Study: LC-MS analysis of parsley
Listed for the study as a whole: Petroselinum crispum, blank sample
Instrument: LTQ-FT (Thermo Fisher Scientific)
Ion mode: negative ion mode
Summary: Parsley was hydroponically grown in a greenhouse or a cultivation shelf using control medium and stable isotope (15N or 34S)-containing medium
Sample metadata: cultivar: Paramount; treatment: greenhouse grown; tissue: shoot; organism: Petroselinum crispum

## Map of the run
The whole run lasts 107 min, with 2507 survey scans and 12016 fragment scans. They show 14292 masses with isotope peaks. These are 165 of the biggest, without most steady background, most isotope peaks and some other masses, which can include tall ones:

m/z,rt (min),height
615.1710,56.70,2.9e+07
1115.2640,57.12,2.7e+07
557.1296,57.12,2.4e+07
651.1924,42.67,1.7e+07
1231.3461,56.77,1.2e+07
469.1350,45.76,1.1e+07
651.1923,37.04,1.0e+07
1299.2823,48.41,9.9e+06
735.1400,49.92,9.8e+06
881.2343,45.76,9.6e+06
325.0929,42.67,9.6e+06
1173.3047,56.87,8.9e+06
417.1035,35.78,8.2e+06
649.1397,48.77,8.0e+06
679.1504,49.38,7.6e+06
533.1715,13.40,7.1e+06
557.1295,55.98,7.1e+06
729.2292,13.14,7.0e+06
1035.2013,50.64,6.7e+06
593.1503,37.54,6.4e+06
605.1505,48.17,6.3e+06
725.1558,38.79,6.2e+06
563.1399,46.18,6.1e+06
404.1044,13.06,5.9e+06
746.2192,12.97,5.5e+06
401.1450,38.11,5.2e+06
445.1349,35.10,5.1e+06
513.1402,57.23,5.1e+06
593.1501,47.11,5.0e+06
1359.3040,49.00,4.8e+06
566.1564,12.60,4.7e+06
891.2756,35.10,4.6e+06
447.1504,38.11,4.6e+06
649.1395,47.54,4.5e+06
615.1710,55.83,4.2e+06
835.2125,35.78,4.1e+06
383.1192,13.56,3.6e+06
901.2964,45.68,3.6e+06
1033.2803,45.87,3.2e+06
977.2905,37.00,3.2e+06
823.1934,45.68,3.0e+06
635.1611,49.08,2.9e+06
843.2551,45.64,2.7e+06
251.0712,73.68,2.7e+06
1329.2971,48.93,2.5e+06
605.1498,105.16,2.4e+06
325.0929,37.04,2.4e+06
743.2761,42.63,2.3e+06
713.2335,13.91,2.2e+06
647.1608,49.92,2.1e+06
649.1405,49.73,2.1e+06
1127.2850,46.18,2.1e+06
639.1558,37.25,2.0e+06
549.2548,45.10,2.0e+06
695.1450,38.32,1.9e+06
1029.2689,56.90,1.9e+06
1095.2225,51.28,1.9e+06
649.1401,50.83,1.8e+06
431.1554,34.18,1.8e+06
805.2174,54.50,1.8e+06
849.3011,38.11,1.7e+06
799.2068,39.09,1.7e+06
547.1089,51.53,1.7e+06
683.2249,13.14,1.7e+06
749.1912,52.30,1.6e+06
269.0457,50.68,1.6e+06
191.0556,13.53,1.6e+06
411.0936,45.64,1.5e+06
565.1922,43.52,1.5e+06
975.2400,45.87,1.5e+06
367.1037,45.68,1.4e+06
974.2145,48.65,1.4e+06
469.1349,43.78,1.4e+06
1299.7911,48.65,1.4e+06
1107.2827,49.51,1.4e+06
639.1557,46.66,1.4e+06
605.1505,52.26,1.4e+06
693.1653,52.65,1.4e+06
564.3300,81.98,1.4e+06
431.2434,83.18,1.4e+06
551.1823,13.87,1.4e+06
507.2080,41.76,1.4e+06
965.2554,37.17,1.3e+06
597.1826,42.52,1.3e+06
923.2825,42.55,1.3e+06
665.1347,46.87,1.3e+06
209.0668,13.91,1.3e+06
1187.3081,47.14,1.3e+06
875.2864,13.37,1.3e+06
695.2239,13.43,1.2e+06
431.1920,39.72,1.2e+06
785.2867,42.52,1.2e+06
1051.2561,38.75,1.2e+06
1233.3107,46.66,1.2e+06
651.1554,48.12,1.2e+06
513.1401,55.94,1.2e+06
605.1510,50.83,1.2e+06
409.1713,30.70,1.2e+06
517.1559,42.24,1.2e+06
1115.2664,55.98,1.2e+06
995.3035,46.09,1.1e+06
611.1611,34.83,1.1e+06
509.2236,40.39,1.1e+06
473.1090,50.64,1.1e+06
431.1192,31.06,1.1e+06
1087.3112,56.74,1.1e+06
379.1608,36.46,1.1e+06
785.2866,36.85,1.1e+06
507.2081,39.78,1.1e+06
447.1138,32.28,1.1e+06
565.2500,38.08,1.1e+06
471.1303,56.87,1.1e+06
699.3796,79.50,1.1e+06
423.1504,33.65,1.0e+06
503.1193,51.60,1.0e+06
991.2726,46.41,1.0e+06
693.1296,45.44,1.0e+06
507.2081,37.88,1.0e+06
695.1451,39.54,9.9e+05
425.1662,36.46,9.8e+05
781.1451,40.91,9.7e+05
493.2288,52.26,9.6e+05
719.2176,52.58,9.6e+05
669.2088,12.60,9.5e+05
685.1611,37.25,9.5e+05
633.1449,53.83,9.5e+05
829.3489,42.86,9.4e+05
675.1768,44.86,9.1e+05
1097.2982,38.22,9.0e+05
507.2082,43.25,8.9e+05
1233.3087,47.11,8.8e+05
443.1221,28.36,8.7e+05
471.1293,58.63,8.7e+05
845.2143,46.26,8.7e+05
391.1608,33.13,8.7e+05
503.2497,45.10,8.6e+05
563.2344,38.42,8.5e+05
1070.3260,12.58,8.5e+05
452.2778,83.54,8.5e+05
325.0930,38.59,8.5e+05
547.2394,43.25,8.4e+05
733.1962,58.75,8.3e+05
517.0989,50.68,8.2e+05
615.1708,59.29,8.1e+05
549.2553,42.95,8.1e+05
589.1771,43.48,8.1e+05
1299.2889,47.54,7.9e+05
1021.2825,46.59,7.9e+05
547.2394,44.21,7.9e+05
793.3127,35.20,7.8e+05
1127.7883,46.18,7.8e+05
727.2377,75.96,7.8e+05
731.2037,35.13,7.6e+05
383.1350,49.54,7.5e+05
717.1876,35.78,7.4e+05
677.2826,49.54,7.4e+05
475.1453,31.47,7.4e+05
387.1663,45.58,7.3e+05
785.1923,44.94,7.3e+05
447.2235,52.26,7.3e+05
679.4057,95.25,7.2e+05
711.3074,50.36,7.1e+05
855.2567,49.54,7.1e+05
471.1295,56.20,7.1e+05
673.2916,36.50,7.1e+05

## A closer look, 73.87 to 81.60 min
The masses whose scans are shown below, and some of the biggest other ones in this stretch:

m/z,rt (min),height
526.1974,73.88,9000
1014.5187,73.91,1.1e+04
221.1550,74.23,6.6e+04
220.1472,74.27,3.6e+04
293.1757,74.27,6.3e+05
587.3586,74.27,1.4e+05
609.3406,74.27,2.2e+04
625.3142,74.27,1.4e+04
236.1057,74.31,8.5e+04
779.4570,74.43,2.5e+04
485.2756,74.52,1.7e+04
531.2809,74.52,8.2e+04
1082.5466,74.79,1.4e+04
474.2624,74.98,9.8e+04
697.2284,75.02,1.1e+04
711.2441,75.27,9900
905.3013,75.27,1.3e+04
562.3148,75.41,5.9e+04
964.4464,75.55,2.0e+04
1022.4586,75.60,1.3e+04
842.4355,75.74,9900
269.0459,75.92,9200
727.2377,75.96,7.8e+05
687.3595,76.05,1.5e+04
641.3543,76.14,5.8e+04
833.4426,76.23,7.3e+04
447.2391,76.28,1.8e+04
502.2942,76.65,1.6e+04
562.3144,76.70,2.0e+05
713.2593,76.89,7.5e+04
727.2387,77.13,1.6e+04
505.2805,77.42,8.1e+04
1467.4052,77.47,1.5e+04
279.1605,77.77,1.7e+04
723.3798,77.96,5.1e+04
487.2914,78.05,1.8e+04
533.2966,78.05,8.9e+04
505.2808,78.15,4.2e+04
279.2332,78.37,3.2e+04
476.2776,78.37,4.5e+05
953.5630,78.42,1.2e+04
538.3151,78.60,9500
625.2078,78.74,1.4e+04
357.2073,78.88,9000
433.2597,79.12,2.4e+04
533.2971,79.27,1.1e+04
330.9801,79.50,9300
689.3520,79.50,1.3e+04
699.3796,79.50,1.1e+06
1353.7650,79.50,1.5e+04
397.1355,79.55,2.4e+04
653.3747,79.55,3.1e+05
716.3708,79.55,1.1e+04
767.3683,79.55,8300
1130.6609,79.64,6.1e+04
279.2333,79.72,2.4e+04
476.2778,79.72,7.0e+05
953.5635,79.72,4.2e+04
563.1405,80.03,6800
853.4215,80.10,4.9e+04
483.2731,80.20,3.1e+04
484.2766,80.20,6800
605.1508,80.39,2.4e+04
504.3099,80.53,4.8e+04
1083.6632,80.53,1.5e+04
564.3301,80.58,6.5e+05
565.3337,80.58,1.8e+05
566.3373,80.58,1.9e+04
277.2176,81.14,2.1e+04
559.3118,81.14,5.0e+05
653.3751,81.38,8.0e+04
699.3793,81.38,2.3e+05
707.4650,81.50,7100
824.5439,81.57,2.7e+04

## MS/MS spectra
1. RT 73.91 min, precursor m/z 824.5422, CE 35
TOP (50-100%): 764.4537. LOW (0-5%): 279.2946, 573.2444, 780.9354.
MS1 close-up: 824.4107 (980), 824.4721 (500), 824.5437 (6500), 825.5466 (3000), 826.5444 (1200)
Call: Tentative composition C45H79NO10P-. A better scan would help confirm this. Much of the strong signal is not assigned to this ion.

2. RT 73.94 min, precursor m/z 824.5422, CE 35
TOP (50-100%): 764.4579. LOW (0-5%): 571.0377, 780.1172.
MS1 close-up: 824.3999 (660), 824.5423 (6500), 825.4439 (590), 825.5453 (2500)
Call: Tentative composition C45H79NO10P-. A better scan would help confirm this.

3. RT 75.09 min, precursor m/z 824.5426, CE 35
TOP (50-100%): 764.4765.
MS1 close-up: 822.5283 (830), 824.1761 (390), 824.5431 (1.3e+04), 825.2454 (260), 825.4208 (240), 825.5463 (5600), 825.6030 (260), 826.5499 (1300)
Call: Tentative composition C45H79NO10P-. A better scan would help confirm this. Much of the strong signal is not assigned to this ion.

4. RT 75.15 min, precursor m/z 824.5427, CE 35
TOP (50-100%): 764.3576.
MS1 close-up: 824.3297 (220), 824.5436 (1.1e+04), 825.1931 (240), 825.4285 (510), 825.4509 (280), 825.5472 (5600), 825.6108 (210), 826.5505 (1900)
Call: Tentative composition C45H79NO10P-. A better scan would help confirm this. Much of the strong signal is not assigned to this ion.

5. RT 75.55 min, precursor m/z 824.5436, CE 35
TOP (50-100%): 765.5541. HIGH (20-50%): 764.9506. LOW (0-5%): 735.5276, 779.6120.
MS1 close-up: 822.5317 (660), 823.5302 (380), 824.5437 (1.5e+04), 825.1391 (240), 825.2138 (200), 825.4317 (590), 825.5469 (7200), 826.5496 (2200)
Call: Tentative composition C45H79NO10P-.

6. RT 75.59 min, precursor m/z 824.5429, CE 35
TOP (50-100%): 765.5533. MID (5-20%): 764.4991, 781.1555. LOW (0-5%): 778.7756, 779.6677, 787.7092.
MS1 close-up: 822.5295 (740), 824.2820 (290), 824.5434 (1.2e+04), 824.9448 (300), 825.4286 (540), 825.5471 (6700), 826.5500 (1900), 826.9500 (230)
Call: Tentative composition C45H79NO10P-. A better scan would help confirm this.

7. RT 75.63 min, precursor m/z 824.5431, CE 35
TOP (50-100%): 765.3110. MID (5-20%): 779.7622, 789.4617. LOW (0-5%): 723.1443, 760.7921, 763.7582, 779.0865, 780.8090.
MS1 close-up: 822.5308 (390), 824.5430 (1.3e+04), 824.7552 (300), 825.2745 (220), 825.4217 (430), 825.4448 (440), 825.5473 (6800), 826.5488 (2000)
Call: Tentative composition C45H79NO10P-. A better scan would help confirm this. Much of the strong signal is not assigned to this ion.

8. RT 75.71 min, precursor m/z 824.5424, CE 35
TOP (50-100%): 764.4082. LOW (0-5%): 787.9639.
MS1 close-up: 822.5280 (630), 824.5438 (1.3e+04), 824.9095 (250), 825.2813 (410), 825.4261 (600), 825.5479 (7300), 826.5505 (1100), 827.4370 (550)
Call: Tentative composition C45H79NO10P-. A better scan would help confirm this. Much of the strong signal is not assigned to this ion.

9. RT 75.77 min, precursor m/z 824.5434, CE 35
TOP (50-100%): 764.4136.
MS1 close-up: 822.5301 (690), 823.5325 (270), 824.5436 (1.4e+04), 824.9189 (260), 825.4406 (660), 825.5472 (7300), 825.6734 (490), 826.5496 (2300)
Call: Tentative composition C45H79NO10P-. A better scan would help confirm this. Much of the strong signal is not assigned to this ion.

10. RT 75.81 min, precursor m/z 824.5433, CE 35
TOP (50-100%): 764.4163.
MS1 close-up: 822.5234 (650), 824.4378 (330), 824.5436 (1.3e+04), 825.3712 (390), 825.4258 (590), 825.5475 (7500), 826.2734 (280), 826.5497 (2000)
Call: Tentative composition C45H79NO10P-. A better scan would help confirm this. Much of the strong signal is not assigned to this ion.

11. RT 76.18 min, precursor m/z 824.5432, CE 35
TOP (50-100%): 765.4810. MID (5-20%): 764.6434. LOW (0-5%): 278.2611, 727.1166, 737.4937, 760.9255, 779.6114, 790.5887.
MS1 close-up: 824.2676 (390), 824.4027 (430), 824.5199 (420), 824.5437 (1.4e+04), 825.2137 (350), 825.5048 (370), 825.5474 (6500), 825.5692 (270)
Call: Tentative composition C45H79NO10P-. A better scan would help confirm this. Much of the strong signal is not assigned to this ion.

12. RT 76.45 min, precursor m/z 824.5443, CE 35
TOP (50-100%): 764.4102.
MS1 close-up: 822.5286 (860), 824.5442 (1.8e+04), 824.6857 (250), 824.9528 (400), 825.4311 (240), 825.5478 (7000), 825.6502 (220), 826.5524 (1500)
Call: Tentative composition C45H79NO10P-. Much of the strong signal is not assigned to this ion.

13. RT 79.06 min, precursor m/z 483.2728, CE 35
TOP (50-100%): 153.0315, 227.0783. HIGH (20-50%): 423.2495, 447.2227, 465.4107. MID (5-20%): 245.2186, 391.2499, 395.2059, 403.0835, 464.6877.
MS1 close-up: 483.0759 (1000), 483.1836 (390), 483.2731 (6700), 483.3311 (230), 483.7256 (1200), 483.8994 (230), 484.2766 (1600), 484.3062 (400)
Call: Tentative composition C22H44O9P-.

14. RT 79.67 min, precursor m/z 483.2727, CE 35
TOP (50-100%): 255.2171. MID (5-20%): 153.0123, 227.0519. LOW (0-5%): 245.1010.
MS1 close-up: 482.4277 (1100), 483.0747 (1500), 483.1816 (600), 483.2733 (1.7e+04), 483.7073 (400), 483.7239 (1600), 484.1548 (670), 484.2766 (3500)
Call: Tentative composition C22H44O9P-. A better scan would help confirm this. Much of the strong signal is not assigned to this ion.

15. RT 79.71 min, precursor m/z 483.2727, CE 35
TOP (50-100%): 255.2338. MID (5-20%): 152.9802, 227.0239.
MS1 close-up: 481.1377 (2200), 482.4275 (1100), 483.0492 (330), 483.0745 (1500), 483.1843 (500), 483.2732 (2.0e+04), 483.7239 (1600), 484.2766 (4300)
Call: Probably LPG 16:0, C22H45O9P, as [M-H]-. Confidence 0.72.
Assigned peaks: m/z 255.2338 C16H31O2-

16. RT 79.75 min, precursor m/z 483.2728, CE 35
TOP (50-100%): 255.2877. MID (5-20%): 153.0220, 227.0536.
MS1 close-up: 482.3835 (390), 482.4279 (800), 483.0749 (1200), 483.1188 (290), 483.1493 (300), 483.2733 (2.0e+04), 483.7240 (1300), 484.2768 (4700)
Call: Tentative composition C22H44O9P-. A better scan would help confirm this. Much of the strong signal is not assigned to this ion.

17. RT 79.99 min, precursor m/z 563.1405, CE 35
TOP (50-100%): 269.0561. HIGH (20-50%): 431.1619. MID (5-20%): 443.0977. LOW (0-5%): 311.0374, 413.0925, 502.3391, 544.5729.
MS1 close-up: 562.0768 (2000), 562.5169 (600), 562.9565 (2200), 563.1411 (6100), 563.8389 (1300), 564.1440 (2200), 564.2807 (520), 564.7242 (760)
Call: Ion formula C26H27O14-; adduct and structure open. A better scan would help confirm this. Much of the strong signal is not assigned to this ion.

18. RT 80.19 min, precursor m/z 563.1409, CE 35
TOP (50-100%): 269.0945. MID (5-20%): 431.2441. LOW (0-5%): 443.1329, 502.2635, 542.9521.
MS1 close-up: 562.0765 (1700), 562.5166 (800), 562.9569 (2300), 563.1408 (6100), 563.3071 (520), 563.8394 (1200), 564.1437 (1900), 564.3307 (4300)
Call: Tentative composition C26H27O14-. A better scan would help confirm this. Much of the strong signal is not assigned to this ion.

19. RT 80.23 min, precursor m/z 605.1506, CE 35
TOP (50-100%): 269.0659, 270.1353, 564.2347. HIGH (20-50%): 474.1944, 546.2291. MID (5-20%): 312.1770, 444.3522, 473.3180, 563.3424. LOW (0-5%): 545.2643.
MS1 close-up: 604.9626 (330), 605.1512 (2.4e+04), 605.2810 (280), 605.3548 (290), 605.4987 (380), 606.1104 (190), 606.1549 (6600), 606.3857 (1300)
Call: Tentative composition C28H29O15-. A better scan would help confirm this. Much of the strong signal is not assigned to this ion.

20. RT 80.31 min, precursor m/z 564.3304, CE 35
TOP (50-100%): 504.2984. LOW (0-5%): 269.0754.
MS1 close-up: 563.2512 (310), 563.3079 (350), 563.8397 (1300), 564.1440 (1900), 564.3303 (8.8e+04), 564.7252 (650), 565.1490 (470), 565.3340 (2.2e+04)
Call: Tentative composition C27H51NO9P-. A better scan would help confirm this. Much of the strong signal is not assigned to this ion.

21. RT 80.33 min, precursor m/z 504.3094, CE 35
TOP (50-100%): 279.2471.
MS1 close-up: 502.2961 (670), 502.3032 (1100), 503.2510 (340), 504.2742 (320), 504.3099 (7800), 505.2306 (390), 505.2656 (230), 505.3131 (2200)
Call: Tentative composition C25H47NO7P-. Confidence 0.66.

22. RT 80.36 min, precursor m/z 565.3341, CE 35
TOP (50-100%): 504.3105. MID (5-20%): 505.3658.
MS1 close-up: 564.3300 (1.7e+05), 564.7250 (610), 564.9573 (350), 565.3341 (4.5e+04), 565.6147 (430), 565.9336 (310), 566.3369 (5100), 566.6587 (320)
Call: Tentative composition C27H51NO9P-. What was isolated is the M+1 isotope of that ion. Confidence 0.85.

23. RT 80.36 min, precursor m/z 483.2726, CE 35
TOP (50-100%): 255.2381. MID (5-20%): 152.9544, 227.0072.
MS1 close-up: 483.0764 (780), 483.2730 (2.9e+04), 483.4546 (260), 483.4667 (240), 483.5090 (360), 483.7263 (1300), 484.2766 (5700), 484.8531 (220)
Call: Tentative composition C22H44O9P-. A better scan would help confirm this. Much of the strong signal is not assigned to this ion.

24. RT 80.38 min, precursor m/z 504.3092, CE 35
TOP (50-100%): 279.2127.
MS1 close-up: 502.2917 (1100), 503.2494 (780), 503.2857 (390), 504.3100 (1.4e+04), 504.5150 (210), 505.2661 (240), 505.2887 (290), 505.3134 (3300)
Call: Tentative composition C25H47NO7P-. A better scan would help confirm this. Confidence 0.71.
Chance of each structure for C25H48NO7P [M-H]-: 0.11 CCCCCC=CCC=CCCCCCCCC(=O)OC(CO)COP(=O)(O)OCCN(C)C; 0.89 none of these

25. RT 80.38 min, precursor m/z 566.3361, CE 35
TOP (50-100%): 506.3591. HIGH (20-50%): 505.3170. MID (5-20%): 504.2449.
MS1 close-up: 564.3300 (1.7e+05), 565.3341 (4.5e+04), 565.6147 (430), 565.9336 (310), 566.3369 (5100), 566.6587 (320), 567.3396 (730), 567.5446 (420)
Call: Tentative composition C27H51NO9P-. What was isolated is the M+2 isotope of that ion.

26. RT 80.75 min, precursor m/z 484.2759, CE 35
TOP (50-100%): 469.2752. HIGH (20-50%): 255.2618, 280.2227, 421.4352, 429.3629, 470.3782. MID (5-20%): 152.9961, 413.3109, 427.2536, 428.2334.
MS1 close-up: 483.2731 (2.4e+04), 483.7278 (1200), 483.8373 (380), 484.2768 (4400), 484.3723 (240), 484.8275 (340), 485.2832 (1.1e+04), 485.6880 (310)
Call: Tentative composition C22H44O9P-. What was isolated is the M+1 isotope of that ion.

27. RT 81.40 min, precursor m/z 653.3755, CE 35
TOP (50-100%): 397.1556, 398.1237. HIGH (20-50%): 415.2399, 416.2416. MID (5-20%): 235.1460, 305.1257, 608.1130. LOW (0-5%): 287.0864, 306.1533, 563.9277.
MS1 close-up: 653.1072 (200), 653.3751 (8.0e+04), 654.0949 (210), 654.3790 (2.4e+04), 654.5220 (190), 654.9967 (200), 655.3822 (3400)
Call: Tentative composition C31H57O14-. A better scan would help confirm this.

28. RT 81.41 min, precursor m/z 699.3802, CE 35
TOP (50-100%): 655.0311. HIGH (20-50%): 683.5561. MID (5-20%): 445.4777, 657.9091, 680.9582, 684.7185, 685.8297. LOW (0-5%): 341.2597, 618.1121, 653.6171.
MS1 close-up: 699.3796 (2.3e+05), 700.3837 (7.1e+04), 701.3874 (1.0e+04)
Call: Tentative composition C32H59O16-. Another ion of the same compound would help confirm this. Much of the strong signal is not assigned to this ion.

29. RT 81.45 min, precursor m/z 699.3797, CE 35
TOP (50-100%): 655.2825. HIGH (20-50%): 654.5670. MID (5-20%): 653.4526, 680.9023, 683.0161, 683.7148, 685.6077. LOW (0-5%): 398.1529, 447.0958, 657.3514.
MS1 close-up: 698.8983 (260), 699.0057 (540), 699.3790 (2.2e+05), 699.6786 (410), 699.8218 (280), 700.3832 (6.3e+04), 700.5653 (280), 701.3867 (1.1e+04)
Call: Tentative composition C32H59O16-. Another ion of the same compound would help confirm this. Much of the strong signal is not assigned to this ion.

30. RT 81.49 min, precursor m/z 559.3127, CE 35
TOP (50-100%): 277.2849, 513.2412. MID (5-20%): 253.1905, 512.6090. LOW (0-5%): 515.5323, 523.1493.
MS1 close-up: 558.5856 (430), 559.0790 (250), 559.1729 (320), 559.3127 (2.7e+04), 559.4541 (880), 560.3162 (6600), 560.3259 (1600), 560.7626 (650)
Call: Tentative composition C28H47O11-. A better scan would help confirm this. Much of the strong signal is not assigned to this ion.

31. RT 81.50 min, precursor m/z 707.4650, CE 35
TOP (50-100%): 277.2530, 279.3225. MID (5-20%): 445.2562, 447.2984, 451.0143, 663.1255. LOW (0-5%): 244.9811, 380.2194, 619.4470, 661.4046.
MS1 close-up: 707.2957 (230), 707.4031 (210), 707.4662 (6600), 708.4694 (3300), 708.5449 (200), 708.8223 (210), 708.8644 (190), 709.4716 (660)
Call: Tentative composition C40H68O8P-. A better scan would help confirm this. Much of the strong signal is not assigned to this ion.

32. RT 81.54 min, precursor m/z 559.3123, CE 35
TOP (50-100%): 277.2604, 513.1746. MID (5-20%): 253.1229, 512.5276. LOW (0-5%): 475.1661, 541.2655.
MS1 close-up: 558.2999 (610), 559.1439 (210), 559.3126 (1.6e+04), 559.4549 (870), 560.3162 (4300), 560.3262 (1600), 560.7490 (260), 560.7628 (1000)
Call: Tentative composition C28H47O11-. A better scan would help confirm this. Much of the strong signal is not assigned to this ion.

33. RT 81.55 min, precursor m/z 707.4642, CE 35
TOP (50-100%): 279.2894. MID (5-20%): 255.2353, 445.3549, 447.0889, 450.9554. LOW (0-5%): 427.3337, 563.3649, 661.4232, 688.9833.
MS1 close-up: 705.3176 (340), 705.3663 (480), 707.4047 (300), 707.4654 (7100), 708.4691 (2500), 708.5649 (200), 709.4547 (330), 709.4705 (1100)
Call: Tentative composition C40H68O8P-. A better scan would help confirm this. Much of the strong signal is not assigned to this ion.

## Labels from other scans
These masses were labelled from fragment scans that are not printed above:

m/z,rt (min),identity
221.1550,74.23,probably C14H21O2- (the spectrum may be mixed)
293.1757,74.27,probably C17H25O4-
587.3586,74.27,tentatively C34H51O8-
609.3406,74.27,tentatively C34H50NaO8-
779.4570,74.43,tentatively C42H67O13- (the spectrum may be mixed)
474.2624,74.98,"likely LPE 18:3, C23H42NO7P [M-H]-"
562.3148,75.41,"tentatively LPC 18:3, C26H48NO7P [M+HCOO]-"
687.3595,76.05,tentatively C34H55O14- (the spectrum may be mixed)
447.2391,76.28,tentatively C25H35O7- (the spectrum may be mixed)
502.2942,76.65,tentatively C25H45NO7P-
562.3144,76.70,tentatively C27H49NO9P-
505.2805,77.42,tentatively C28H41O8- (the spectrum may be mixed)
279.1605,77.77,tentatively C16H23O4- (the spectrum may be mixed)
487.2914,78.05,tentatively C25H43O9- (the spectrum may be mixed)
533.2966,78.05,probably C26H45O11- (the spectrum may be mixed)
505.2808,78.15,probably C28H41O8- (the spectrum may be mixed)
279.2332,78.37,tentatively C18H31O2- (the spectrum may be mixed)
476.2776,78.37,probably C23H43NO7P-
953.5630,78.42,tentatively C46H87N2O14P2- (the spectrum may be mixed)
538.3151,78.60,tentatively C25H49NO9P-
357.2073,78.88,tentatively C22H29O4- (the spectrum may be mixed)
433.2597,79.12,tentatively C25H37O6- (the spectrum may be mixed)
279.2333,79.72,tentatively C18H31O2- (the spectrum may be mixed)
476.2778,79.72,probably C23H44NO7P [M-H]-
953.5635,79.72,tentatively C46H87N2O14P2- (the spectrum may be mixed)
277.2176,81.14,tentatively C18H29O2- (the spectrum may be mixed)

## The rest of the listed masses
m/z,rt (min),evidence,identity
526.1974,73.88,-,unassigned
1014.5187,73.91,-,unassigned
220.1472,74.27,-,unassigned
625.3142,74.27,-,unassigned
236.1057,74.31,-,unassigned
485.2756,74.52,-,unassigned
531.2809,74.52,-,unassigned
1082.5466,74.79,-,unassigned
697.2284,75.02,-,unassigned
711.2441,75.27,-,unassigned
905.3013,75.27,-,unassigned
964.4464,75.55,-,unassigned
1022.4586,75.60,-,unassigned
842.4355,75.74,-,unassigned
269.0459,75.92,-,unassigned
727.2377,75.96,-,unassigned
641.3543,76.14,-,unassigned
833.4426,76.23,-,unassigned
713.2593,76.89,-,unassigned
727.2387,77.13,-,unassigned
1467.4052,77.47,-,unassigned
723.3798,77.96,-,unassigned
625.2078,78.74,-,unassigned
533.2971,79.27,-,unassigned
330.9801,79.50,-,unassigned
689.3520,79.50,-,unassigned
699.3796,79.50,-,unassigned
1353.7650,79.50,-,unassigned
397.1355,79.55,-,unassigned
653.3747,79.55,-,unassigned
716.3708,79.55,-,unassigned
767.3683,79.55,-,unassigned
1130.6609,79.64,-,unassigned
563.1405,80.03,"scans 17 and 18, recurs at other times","probably C26H27O14- (the spectrum may be mixed) (perhaps background, or a peak's tail)"
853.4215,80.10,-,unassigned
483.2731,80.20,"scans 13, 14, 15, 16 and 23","likely LPG 16:0, C22H45O9P [M-H]-"
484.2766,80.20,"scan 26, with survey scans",probably an isotope peak of 483.2731
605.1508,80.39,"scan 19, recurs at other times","tentatively C28H29O15- (the spectrum may be mixed) (perhaps background, or a peak's tail)"
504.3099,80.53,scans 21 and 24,tentatively C25H47NO7P-
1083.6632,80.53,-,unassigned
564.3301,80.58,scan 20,tentatively C27H51NO9P- (the spectrum may be mixed)
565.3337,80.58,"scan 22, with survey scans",probably an isotope peak of 564.3301
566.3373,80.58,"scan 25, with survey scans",probably an isotope peak of 564.3301
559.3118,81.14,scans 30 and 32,tentatively C28H47O11- (the spectrum may be mixed)
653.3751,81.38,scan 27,tentatively C31H57O14-
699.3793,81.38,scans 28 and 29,tentatively C32H59O16- (the spectrum may be mixed)
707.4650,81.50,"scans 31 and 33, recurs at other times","tentatively C40H68O8P- (the spectrum may be mixed) (perhaps background, or a peak's tail)"
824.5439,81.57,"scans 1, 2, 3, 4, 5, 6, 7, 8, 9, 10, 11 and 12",tentatively C45H79NO10P- (the spectrum may be mixed)